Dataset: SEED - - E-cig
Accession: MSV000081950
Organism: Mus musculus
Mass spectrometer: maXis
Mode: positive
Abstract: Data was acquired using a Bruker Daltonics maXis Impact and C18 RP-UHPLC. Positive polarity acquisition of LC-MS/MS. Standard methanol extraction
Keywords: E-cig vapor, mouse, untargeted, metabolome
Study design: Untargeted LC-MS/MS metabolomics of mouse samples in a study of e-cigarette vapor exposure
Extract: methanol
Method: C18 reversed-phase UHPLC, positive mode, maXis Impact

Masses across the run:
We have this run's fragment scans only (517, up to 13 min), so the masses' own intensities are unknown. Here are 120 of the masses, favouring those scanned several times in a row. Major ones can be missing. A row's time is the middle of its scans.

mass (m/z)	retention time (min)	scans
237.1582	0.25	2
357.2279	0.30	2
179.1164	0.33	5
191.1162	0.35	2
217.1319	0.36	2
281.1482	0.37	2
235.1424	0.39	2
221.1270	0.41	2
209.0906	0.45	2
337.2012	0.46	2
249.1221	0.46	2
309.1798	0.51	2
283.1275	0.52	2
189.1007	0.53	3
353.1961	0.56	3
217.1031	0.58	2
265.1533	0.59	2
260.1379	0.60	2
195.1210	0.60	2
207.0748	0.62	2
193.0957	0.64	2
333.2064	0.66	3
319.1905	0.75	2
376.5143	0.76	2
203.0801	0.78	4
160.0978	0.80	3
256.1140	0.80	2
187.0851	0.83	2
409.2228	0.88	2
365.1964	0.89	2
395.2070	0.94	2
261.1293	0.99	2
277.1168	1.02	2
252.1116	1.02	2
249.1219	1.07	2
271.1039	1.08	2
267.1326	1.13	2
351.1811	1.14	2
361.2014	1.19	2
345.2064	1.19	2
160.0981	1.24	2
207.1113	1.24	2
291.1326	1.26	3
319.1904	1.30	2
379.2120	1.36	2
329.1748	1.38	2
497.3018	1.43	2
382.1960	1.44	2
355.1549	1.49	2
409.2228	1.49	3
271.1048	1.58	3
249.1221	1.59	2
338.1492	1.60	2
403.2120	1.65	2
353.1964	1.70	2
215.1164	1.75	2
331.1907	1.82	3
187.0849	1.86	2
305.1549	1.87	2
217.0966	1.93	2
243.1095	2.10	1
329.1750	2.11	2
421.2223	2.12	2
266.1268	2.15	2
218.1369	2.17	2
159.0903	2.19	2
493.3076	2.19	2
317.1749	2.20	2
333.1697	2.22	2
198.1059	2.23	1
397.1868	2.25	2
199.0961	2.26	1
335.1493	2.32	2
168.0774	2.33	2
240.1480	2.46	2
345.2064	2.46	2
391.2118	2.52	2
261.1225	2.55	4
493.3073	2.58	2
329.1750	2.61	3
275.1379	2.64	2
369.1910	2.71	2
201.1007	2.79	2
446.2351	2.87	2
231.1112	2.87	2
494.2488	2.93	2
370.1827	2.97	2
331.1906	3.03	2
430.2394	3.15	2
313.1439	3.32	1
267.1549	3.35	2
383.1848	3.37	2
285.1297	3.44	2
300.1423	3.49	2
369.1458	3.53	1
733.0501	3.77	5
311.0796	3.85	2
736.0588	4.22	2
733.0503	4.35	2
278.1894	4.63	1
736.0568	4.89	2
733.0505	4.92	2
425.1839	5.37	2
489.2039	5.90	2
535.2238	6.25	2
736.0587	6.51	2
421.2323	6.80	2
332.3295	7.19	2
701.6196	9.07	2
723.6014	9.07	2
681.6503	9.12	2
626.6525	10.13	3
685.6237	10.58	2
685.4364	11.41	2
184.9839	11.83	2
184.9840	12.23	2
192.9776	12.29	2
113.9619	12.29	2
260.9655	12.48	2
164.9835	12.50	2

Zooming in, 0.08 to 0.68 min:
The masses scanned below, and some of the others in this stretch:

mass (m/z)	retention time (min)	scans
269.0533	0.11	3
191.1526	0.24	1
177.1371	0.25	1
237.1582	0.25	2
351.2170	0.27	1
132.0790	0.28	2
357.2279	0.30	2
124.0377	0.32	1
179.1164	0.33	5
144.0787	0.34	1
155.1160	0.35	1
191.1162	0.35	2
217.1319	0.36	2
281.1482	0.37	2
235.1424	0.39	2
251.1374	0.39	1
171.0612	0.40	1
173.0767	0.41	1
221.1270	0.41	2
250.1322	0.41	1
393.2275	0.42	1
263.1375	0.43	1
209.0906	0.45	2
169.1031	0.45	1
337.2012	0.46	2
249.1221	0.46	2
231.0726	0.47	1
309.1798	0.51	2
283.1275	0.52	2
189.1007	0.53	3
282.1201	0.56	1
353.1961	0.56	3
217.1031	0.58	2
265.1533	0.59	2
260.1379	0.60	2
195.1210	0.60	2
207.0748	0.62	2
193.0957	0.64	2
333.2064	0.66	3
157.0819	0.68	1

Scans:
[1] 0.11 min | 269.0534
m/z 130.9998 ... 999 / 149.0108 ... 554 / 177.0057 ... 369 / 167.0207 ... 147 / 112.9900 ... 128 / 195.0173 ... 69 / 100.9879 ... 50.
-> Reads as metal adduct ion. Estimated probability 0.74.

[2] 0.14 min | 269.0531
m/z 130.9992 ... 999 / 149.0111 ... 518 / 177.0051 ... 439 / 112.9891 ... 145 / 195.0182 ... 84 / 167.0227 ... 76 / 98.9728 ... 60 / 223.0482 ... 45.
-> Reads as metal adduct ion. Estimated probability 0.70.

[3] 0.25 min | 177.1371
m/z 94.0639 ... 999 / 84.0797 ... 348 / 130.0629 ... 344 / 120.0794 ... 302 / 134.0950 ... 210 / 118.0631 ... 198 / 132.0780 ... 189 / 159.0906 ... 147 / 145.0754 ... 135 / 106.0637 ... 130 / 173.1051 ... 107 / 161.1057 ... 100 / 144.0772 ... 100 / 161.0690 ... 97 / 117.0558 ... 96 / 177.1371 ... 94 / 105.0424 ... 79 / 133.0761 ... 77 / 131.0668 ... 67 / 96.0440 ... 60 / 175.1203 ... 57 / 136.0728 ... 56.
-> Ion C11H17N2+, likely [M+H]+ of C11H16N2; structure open. Estimated probability 0.89. Class: Pyridines and derivatives.
Chance of each structure for C11H16N2 [M+H]+:
  Methylnicotine, Cc1ccc(C2CCCN2C)cn1 (0.34)
  2-pyridin-3-ylazepane, c1cncc(C2CCCCCN2)c1 (0.06)
  not listed (0.60)
Annotated peaks:
  84.0797 C5H10N+ (loss of C6H7N)
  94.0639 C6H8N+ (loss of C5H9N)
  106.0637 C7H8N+ (loss of C4H9N)
  118.0631 C8H8N+ (loss of C3H9N)
  120.0794 C8H10N+ (loss of C3H7N)
  134.0950 C9H12N+ (loss of C2H5N)
  161.1057 C10H13N2+ (loss of CH4)
  177.1371 precursor

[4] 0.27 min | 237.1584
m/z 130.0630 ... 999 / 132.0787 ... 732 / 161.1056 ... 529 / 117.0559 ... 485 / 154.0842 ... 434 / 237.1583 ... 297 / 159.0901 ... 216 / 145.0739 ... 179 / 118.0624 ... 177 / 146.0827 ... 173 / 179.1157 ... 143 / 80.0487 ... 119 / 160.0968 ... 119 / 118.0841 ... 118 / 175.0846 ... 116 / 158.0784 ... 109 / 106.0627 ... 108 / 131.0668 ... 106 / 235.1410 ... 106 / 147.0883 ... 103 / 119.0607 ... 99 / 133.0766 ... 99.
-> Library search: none. No confident formula. Small ions: 161.1056 C10H13N2+, 154.0842 C8H12NO2+, 80.0487 C5H6N+.

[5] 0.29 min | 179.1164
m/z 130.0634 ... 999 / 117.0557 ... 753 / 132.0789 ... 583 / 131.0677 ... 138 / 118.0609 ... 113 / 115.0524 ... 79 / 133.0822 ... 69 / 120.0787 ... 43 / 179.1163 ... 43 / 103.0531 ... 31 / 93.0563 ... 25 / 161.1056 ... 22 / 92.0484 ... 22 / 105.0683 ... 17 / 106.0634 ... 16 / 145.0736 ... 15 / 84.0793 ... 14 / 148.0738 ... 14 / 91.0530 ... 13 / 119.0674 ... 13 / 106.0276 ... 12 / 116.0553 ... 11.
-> The ion is C10H15N2O+. Estimated probability 1.00. Class: Pyridines and derivatives.
Annotated peaks:
  115.0524 C9H7+
  117.0557 C8H7N+•
  120.0787 C8H10N+ (loss of C2H5NO)
  179.1163 precursor

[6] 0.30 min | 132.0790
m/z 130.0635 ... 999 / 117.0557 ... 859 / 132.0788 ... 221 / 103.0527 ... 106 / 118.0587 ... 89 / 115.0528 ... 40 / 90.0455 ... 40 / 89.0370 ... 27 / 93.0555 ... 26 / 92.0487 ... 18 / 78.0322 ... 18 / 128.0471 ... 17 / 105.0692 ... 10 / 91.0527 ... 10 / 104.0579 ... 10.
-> The ion is C9H10N+. May be an in-source fragment.

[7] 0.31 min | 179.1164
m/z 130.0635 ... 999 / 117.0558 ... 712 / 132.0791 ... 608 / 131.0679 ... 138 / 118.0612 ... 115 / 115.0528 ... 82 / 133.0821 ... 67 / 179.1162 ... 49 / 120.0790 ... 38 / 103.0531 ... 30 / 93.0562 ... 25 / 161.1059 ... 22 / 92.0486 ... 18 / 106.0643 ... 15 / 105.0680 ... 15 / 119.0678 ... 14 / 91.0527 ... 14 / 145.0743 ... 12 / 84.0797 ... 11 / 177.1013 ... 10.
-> The ion is C10H15N2O+. Estimated probability 1.00. Class: Pyridines and derivatives.
Annotated peaks:
  115.0528 C9H7+
  117.0558 C8H7N+•
  179.1162 precursor

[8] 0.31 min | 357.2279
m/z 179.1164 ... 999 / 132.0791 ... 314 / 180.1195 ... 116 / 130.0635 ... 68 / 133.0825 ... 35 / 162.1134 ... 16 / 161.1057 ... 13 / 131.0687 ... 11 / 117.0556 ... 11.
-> Possibly a dimer of the ion at 179.1164. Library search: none. No confident formula.

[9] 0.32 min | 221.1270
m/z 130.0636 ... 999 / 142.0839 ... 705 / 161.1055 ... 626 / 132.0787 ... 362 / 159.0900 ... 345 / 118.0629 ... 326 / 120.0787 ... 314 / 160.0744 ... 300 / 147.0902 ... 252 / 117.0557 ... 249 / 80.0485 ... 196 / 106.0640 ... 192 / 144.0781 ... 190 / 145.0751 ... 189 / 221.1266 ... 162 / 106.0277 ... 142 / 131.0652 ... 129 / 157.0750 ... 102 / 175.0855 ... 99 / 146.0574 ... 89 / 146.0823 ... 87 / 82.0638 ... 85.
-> [M+H]+ of C12H16N2O2, probably 2-methoxy-1-(2-pyridin-3-ylpyrrolidin-1-yl)ethanone, COCC(=O)N1CCCC1c1cccnc1. Estimated probability 0.73.
Chance of each structure for C12H16N2O2 [M+H]+:
  2-methoxy-1-(2-pyridin-3-ylpyrrolidin-1-yl)ethanone, COCC(=O)N1CCCC1c1cccnc1 (0.73)
  not listed (0.27)
Annotated peaks:
  80.0485 C5H6N+ (piece *c1cccnc1)
  82.0638 C5H8N+
  106.0277 C6H4NO+
  106.0640 C7H8N+
  117.0557 C8H7N+•
  118.0629 C8H8N+
  120.0787 C8H10N+
  142.0839 C7H12NO2+ (piece *C1CCCN1C(=O)COC)
  145.0751 C9H9N2+ (loss of C3H8O2)
  146.0574 C9H8NO+ (loss of C3H9NO)
  147.0902 C9H11N2+ (piece *N1CCCC1c1cccnc1)
  157.0750 C10H9N2+
  160.0744 C10H10NO+ (loss of C2H7NO)
  161.1055 C10H13N2+ (loss of C2H4O2)
  175.0855 C10H11N2O+ (loss of C2H6O)
  221.1266 precursor

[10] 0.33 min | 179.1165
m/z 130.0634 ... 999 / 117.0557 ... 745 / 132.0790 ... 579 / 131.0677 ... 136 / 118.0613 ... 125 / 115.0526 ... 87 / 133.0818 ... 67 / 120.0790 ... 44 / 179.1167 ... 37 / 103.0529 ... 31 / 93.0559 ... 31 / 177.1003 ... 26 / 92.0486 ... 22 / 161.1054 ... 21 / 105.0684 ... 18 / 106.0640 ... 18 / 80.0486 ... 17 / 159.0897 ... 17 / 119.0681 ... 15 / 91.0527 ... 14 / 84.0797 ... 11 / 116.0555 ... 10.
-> The ion is C10H15N2O+. Estimated probability 1.00. Class: Pyridines and derivatives.
Annotated peaks:
  115.0526 C9H7+
  117.0557 C8H7N+•
  120.0790 C8H10N+ (loss of C2H5NO)
  179.1167 precursor

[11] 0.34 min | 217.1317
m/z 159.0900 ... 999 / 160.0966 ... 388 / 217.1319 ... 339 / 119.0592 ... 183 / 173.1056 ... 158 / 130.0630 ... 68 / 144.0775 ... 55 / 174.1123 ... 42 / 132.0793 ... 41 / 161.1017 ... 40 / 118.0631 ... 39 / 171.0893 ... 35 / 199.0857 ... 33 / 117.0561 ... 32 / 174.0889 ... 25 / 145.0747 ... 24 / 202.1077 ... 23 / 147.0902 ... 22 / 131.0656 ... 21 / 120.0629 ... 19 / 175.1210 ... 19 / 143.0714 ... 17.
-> Ion formula probably C13H17N2O+. Estimated probability 0.70.
Annotated peaks:
  119.0592 C7H7N2+ (loss of C6H10O)
  160.0966 C10H12N2+•
  173.1056 C11H13N2+ (loss of C2H4O)
  217.1319 precursor

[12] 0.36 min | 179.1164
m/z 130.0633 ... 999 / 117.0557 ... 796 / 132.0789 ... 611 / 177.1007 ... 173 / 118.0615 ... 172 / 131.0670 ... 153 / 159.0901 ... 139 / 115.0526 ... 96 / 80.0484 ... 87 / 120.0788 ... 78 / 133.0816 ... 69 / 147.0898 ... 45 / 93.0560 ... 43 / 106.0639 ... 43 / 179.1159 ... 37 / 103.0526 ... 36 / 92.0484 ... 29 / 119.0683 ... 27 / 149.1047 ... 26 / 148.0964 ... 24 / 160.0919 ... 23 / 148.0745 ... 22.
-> The ion is C10H15N2O+. Estimated probability 1.00. Class: Pyridines and derivatives.
Annotated peaks:
  80.0484 C5H6N+ (loss of C5H9NO)
  106.0639 C7H8N+ (loss of C3H7NO)
  115.0526 C9H7+
  117.0557 C8H7N+•
  120.0788 C8H10N+ (loss of C2H5NO)
  147.0898 C9H11N2+ (loss of CH4O)
  179.1159 precursor

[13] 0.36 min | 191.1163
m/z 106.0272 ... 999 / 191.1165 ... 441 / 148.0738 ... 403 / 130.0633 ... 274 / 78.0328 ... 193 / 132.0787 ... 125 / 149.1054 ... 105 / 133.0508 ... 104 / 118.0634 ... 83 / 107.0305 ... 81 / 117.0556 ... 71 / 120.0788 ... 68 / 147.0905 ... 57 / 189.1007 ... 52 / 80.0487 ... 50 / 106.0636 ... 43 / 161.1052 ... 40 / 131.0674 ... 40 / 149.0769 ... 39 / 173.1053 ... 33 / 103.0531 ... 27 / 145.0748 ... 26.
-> Ion C11H15N2O+, likely [M+H]+ of C11H14N2O; structure open. Estimated probability 0.99.
Chance of each structure for C11H14N2O [M+H]+:
  (1-methylpyrrolidin-3-yl)-pyridin-3-ylmethanone, CN1CCC(C(=O)c2cccnc2)C1 (0.33)
  not listed (0.67)
Annotated peaks:
  78.0328 C5H4N+
  80.0487 C5H6N+
  106.0272 C6H4NO+ (loss of C5H11N)
  106.0636 C7H8N+ (loss of C4H7NO)
  118.0634 C8H8N+ (loss of C3H7NO)
  120.0788 C8H10N+ (loss of C3H5NO)
  133.0508 C8H7NO+•
  147.0905 C9H11N2+ (loss of C2H4O)
  148.0738 C9H10NO+ (loss of C2H5N)
  149.1054 C9H13N2+ (loss of C2H2O)
  161.1052 C10H13N2+ (loss of CH2O)
  191.1165 precursor

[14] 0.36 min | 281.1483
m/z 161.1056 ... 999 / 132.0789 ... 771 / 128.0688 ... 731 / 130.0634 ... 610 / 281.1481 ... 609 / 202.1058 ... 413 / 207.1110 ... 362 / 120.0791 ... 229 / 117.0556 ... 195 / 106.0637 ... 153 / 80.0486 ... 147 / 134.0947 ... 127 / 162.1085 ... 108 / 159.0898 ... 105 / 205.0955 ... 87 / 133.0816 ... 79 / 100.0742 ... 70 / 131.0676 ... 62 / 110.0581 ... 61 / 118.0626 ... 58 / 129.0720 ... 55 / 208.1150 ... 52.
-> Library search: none. No confident formula. Small ions: 161.1056 C10H13N2+, 134.0947 C9H12N+, 128.0688 C6H10NO2+, 120.0791 C8H10N+, 106.0637 C7H8N+, 100.0742 C5H10NO+, 80.0486 C5H6N+. Possible markers: 120.0791 (phenylalanine immonium).

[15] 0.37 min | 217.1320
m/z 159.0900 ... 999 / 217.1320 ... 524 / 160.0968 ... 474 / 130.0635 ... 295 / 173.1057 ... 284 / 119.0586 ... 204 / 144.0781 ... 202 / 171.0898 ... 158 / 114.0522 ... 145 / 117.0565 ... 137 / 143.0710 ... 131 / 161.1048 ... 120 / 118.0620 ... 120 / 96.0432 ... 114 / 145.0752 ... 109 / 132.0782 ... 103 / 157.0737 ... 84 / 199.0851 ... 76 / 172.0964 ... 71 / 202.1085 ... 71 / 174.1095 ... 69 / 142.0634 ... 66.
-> Ion formula probably C13H17N2O+. Estimated probability 0.70.
Annotated peaks:
  96.0432 C5H6NO+
  117.0565 C8H7N+•
  119.0586 C7H7N2+ (loss of C6H10O)
  142.0634 C10H8N+ (loss of C3H9NO)
  143.0710 C10H9N+•
  144.0781 C10H10N+ (loss of C3H7NO)
  145.0752 C9H9N2+ (loss of C4H8O)
  157.0737 C10H9N2+ (loss of C3H8O)
  160.0968 C10H12N2+•
  161.1048 C10H13N2+ (loss of C3H4O)
  173.1057 C11H13N2+ (loss of C2H4O)
  217.1320 precursor

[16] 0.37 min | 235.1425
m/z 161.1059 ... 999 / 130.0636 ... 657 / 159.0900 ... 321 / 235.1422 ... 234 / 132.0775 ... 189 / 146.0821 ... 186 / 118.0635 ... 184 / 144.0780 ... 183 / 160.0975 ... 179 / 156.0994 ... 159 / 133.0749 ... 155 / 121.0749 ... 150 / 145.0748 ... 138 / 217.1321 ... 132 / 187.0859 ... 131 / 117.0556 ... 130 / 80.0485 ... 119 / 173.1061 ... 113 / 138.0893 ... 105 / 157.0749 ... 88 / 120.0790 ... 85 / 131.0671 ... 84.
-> Ion formula probably C13H19N2O2+. Estimated probability 0.70.
Annotated peaks:
  80.0485 C5H6N+
  117.0556 C8H7N+•
  118.0635 C8H8N+
  120.0790 C8H10N+
  121.0749 C7H9N2+
  133.0749 C8H9N2+
  138.0893 C8H12NO+ (loss of C5H7NO)
  145.0748 C9H9N2+ (loss of C4H10O2)
  146.0821 C9H10N2+•
  156.0994 C8H14NO2+ (loss of C5H5N)
  157.0749 C10H9N2+
  160.0975 C10H12N2+•
  161.1059 C10H13N2+ (loss of C3H6O2)
  173.1061 C11H13N2+ (loss of C2H6O2)
  235.1422 precursor

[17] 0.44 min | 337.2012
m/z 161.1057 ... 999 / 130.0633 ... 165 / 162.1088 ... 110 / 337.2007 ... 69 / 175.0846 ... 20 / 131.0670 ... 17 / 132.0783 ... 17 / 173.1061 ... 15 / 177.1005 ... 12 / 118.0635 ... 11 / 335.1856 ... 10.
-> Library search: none. No confident formula. Small ions: 161.1057 C10H13N2+.

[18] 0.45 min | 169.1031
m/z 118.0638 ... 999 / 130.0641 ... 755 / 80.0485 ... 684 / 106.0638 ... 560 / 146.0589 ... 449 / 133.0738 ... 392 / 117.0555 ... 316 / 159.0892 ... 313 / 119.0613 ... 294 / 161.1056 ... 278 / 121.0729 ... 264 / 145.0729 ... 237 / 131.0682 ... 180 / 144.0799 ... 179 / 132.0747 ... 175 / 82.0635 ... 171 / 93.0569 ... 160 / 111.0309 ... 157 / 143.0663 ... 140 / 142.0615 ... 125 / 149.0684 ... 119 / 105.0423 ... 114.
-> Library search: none. No confident formula.

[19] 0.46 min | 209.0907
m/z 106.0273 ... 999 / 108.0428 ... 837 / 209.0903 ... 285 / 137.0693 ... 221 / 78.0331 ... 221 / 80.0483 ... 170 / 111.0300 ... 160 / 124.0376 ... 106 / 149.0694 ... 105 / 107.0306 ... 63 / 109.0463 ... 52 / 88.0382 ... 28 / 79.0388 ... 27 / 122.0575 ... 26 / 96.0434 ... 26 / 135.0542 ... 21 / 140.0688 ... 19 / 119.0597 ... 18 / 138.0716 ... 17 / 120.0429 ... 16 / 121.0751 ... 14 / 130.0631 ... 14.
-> [M+H]+ of C10H12N2O3, probably 3-[methyl(pyridine-3-carbonyl)amino]propanoic acid, CN(CCC(=O)O)C(=O)c1cccnc1. Estimated probability 0.74.
Chance of each structure for C10H12N2O3 [M+H]+:
  3-[methyl(pyridine-3-carbonyl)amino]propanoic acid, CN(CCC(=O)O)C(=O)c1cccnc1 (0.74)
  not listed (0.26)
Annotated peaks:
  78.0331 C5H4N+ (piece *c1cccnc1)
  80.0483 C5H6N+ (piece *c1cccnc1)
  106.0273 C6H4NO+ (piece *C(=O)c1cccnc1)
  108.0428 C6H6NO+ (piece *C(=O)c1cccnc1)
  111.0300 C5H5NO2+•
  124.0376 C6H6NO2+ (loss of C4H7NO)
  137.0693 C7H9N2O+ (piece *N(C)C(=O)c1cccnc1)
  149.0694 C8H9N2O+ (piece *CN(C)C(=O)c1cccnc1)
  209.0903 precursor

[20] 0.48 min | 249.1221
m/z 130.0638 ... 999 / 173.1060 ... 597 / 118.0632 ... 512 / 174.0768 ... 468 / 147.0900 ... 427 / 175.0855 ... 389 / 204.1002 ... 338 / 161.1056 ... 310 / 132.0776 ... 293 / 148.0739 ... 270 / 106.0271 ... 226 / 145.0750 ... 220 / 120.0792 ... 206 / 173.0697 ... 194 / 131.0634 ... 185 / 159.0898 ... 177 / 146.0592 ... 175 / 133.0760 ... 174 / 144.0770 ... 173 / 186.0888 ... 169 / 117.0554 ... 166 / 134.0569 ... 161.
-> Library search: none. No confident formula. Neutral losses: CH3NO to 204.1002. Small ions: 161.1056 C10H13N2+, 147.0900 C9H11N2+, 120.0792 C8H10N+, 118.0632 C8H8N+, 106.0271 C6H4NO+. Possible markers: 120.0792 (phenylalanine immonium).

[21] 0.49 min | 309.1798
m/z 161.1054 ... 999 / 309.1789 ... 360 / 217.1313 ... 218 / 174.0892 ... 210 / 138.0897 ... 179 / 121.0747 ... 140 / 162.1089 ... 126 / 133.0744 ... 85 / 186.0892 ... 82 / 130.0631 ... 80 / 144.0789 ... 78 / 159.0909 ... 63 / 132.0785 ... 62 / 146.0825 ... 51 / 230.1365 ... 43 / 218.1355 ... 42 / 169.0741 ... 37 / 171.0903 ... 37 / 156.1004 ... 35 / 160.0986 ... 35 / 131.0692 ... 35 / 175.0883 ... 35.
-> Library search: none. No confident formula. Small ions: 161.1054 C10H13N2+, 144.0789 C10H10N+, 138.0897 C8H12NO+, 133.0744 C8H9N2+, 121.0747 C7H9N2+.

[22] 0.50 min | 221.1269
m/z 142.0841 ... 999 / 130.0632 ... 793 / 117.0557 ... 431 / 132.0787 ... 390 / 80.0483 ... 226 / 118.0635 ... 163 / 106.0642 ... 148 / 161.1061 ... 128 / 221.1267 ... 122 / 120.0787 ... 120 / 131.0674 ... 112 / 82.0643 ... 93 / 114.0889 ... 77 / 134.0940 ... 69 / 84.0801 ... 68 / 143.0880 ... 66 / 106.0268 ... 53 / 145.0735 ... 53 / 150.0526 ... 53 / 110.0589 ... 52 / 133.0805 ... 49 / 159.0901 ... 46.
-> [M+H]+ of C12H16N2O2, probably 2-methoxy-1-(2-pyridin-3-ylpyrrolidin-1-yl)ethanone, COCC(=O)N1CCCC1c1cccnc1. Estimated probability 0.73.
Chance of each structure for C12H16N2O2 [M+H]+:
  2-methoxy-1-(2-pyridin-3-ylpyrrolidin-1-yl)ethanone, COCC(=O)N1CCCC1c1cccnc1 (0.73)
  not listed (0.27)
Annotated peaks:
  80.0483 C5H6N+ (piece *c1cccnc1)
  82.0643 C5H8N+
  84.0801 C5H10N+
  106.0268 C6H4NO+
  106.0642 C7H8N+
  110.0589 C6H8NO+
  117.0557 C8H7N+•
  118.0635 C8H8N+
  120.0787 C8H10N+
  134.0940 C9H12N+ (loss of C3H5NO2)
  142.0841 C7H12NO2+ (piece *C1CCCN1C(=O)COC)
  145.0735 C9H9N2+ (loss of C3H8O2)
  150.0526 C8H8NO2+ (loss of C4H9N)
  161.1061 C10H13N2+ (loss of C2H4O2)
  221.1267 precursor

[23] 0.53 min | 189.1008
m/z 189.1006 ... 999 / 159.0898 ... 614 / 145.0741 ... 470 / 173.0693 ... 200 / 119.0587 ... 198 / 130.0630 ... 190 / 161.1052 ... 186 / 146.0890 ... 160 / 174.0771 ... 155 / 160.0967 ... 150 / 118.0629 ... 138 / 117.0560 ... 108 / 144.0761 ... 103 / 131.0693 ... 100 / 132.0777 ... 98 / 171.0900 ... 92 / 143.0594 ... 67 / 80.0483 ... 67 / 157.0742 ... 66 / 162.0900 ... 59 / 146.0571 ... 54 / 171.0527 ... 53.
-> Ion C11H13N2O+, likely [M+H]+ of C11H12N2O; structure open. Estimated probability 0.76.
Chance of each structure for C11H12N2O [M+H]+:
  Antipyrine, Cc1cc(=O)n(-c2ccccc2)n1C (0.11)
  not listed (0.89)
Annotated peaks:
  80.0483 C5H6N+
  117.0560 C8H7N+•
  118.0629 C8H8N+ (loss of C3H5NO)
  119.0587 C7H7N2+ (loss of C4H6O)
  143.0594 C9H7N2+ (loss of C2H6O)
  145.0741 C9H9N2+ (loss of C2H4O)
  157.0742 C10H9N2+ (loss of CH4O)
  160.0967 C10H12N2+•
  161.1052 C10H13N2+ (loss of CO)
  162.0900 C10H12NO+ (loss of HCN)
  173.0693 C10H9N2O+ (loss of CH4)
  174.0771 C10H10N2O+•
  189.1006 precursor

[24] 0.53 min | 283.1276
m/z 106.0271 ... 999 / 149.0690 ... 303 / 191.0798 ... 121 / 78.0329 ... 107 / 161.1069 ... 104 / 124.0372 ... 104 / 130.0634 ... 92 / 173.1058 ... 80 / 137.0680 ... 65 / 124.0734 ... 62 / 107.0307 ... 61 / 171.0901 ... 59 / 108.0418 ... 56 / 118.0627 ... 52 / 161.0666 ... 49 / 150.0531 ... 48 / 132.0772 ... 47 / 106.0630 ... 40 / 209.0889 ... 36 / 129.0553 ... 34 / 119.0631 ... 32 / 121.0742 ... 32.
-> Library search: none. Ranked ion formulas (unconfirmed): C14H15N6O+, score 0.26. Small ions: 173.1058 C11H13N2+, 106.0271 C6H4NO+, 78.0329 C5H4N+.

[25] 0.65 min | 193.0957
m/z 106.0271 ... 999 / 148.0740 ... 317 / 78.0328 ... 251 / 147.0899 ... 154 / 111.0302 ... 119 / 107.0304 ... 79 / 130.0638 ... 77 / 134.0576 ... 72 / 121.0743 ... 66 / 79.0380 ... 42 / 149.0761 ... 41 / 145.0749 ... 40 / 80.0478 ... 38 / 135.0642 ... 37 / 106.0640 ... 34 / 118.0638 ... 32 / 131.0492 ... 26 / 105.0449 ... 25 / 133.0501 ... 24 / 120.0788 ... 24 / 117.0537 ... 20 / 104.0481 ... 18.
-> Ion C10H13N2O2+, likely [M+H]+ of C10H12N2O2; structure open. Estimated probability 0.99.
Chance of each structure for C10H12N2O2 [M+H]+:
  3-(4-Formylaminobutyryl)pyridine, O=CNCCCC(=O)c1cccnc1 (0.48)
  not listed (0.52)
Annotated peaks:
  78.0328 C5H4N+
  106.0271 C6H4NO+ (loss of C4H9NO)
  111.0302 C5H5NO2+•
  121.0743 C7H9N2+ (loss of C3H4O2)
  134.0576 C8H8NO+ (loss of C2H5NO)
  147.0899 C9H11N2+ (loss of CH2O2)
  148.0740 C9H10NO+ (loss of CH3NO)

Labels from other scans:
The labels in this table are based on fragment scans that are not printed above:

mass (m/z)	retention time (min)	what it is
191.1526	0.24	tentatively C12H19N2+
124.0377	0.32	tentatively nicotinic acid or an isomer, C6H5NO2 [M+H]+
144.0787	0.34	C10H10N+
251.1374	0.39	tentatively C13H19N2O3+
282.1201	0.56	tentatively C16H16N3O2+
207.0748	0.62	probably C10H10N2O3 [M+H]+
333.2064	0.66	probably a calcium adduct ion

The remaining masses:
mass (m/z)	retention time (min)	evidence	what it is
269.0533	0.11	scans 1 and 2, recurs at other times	probably a metal adduct ion (perhaps background, or a peak's tail)
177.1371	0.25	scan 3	probably C11H16N2 [M+H]+
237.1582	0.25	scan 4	not assigned
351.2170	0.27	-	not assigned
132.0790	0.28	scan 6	probably C9H10N+
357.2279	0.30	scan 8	not assigned
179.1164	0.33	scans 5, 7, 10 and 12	C10H15N2O+
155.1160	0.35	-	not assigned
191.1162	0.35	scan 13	probably C11H14N2O [M+H]+
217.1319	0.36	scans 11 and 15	tentatively C13H17N2O+
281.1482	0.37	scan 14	not assigned
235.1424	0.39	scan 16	tentatively C13H19N2O2+
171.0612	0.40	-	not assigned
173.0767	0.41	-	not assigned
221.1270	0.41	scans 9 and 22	likely 2-methoxy-1-(2-pyridin-3-ylpyrrolidin-1-yl)ethanone, C12H16N2O2 [M+H]+
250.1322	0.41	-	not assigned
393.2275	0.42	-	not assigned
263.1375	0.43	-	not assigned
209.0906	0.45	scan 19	likely 3-[methyl(pyridine-3-carbonyl)amino]propanoic acid, C10H12N2O3 [M+H]+
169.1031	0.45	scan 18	not assigned
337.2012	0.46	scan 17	not assigned
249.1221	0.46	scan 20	not assigned
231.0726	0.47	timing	probably [M+Na]+ of the molecule that gives 209.0906 (C10H12N2O3)
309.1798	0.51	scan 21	not assigned
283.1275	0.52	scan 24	not assigned
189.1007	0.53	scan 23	probably C11H12N2O [M+H]+
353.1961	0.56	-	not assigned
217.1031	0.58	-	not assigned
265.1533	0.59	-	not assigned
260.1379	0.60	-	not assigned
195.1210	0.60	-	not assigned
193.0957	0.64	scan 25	probably C10H12N2O2 [M+H]+
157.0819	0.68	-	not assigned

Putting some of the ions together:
- At 0.45 min, 2 masses probably come from one molecule, likely 3-[methyl(pyridine-3-carbonyl)amino]propanoic acid (C10H12N2O3): 209.0906 [M+H]+ and 231.0726 [M+Na]+.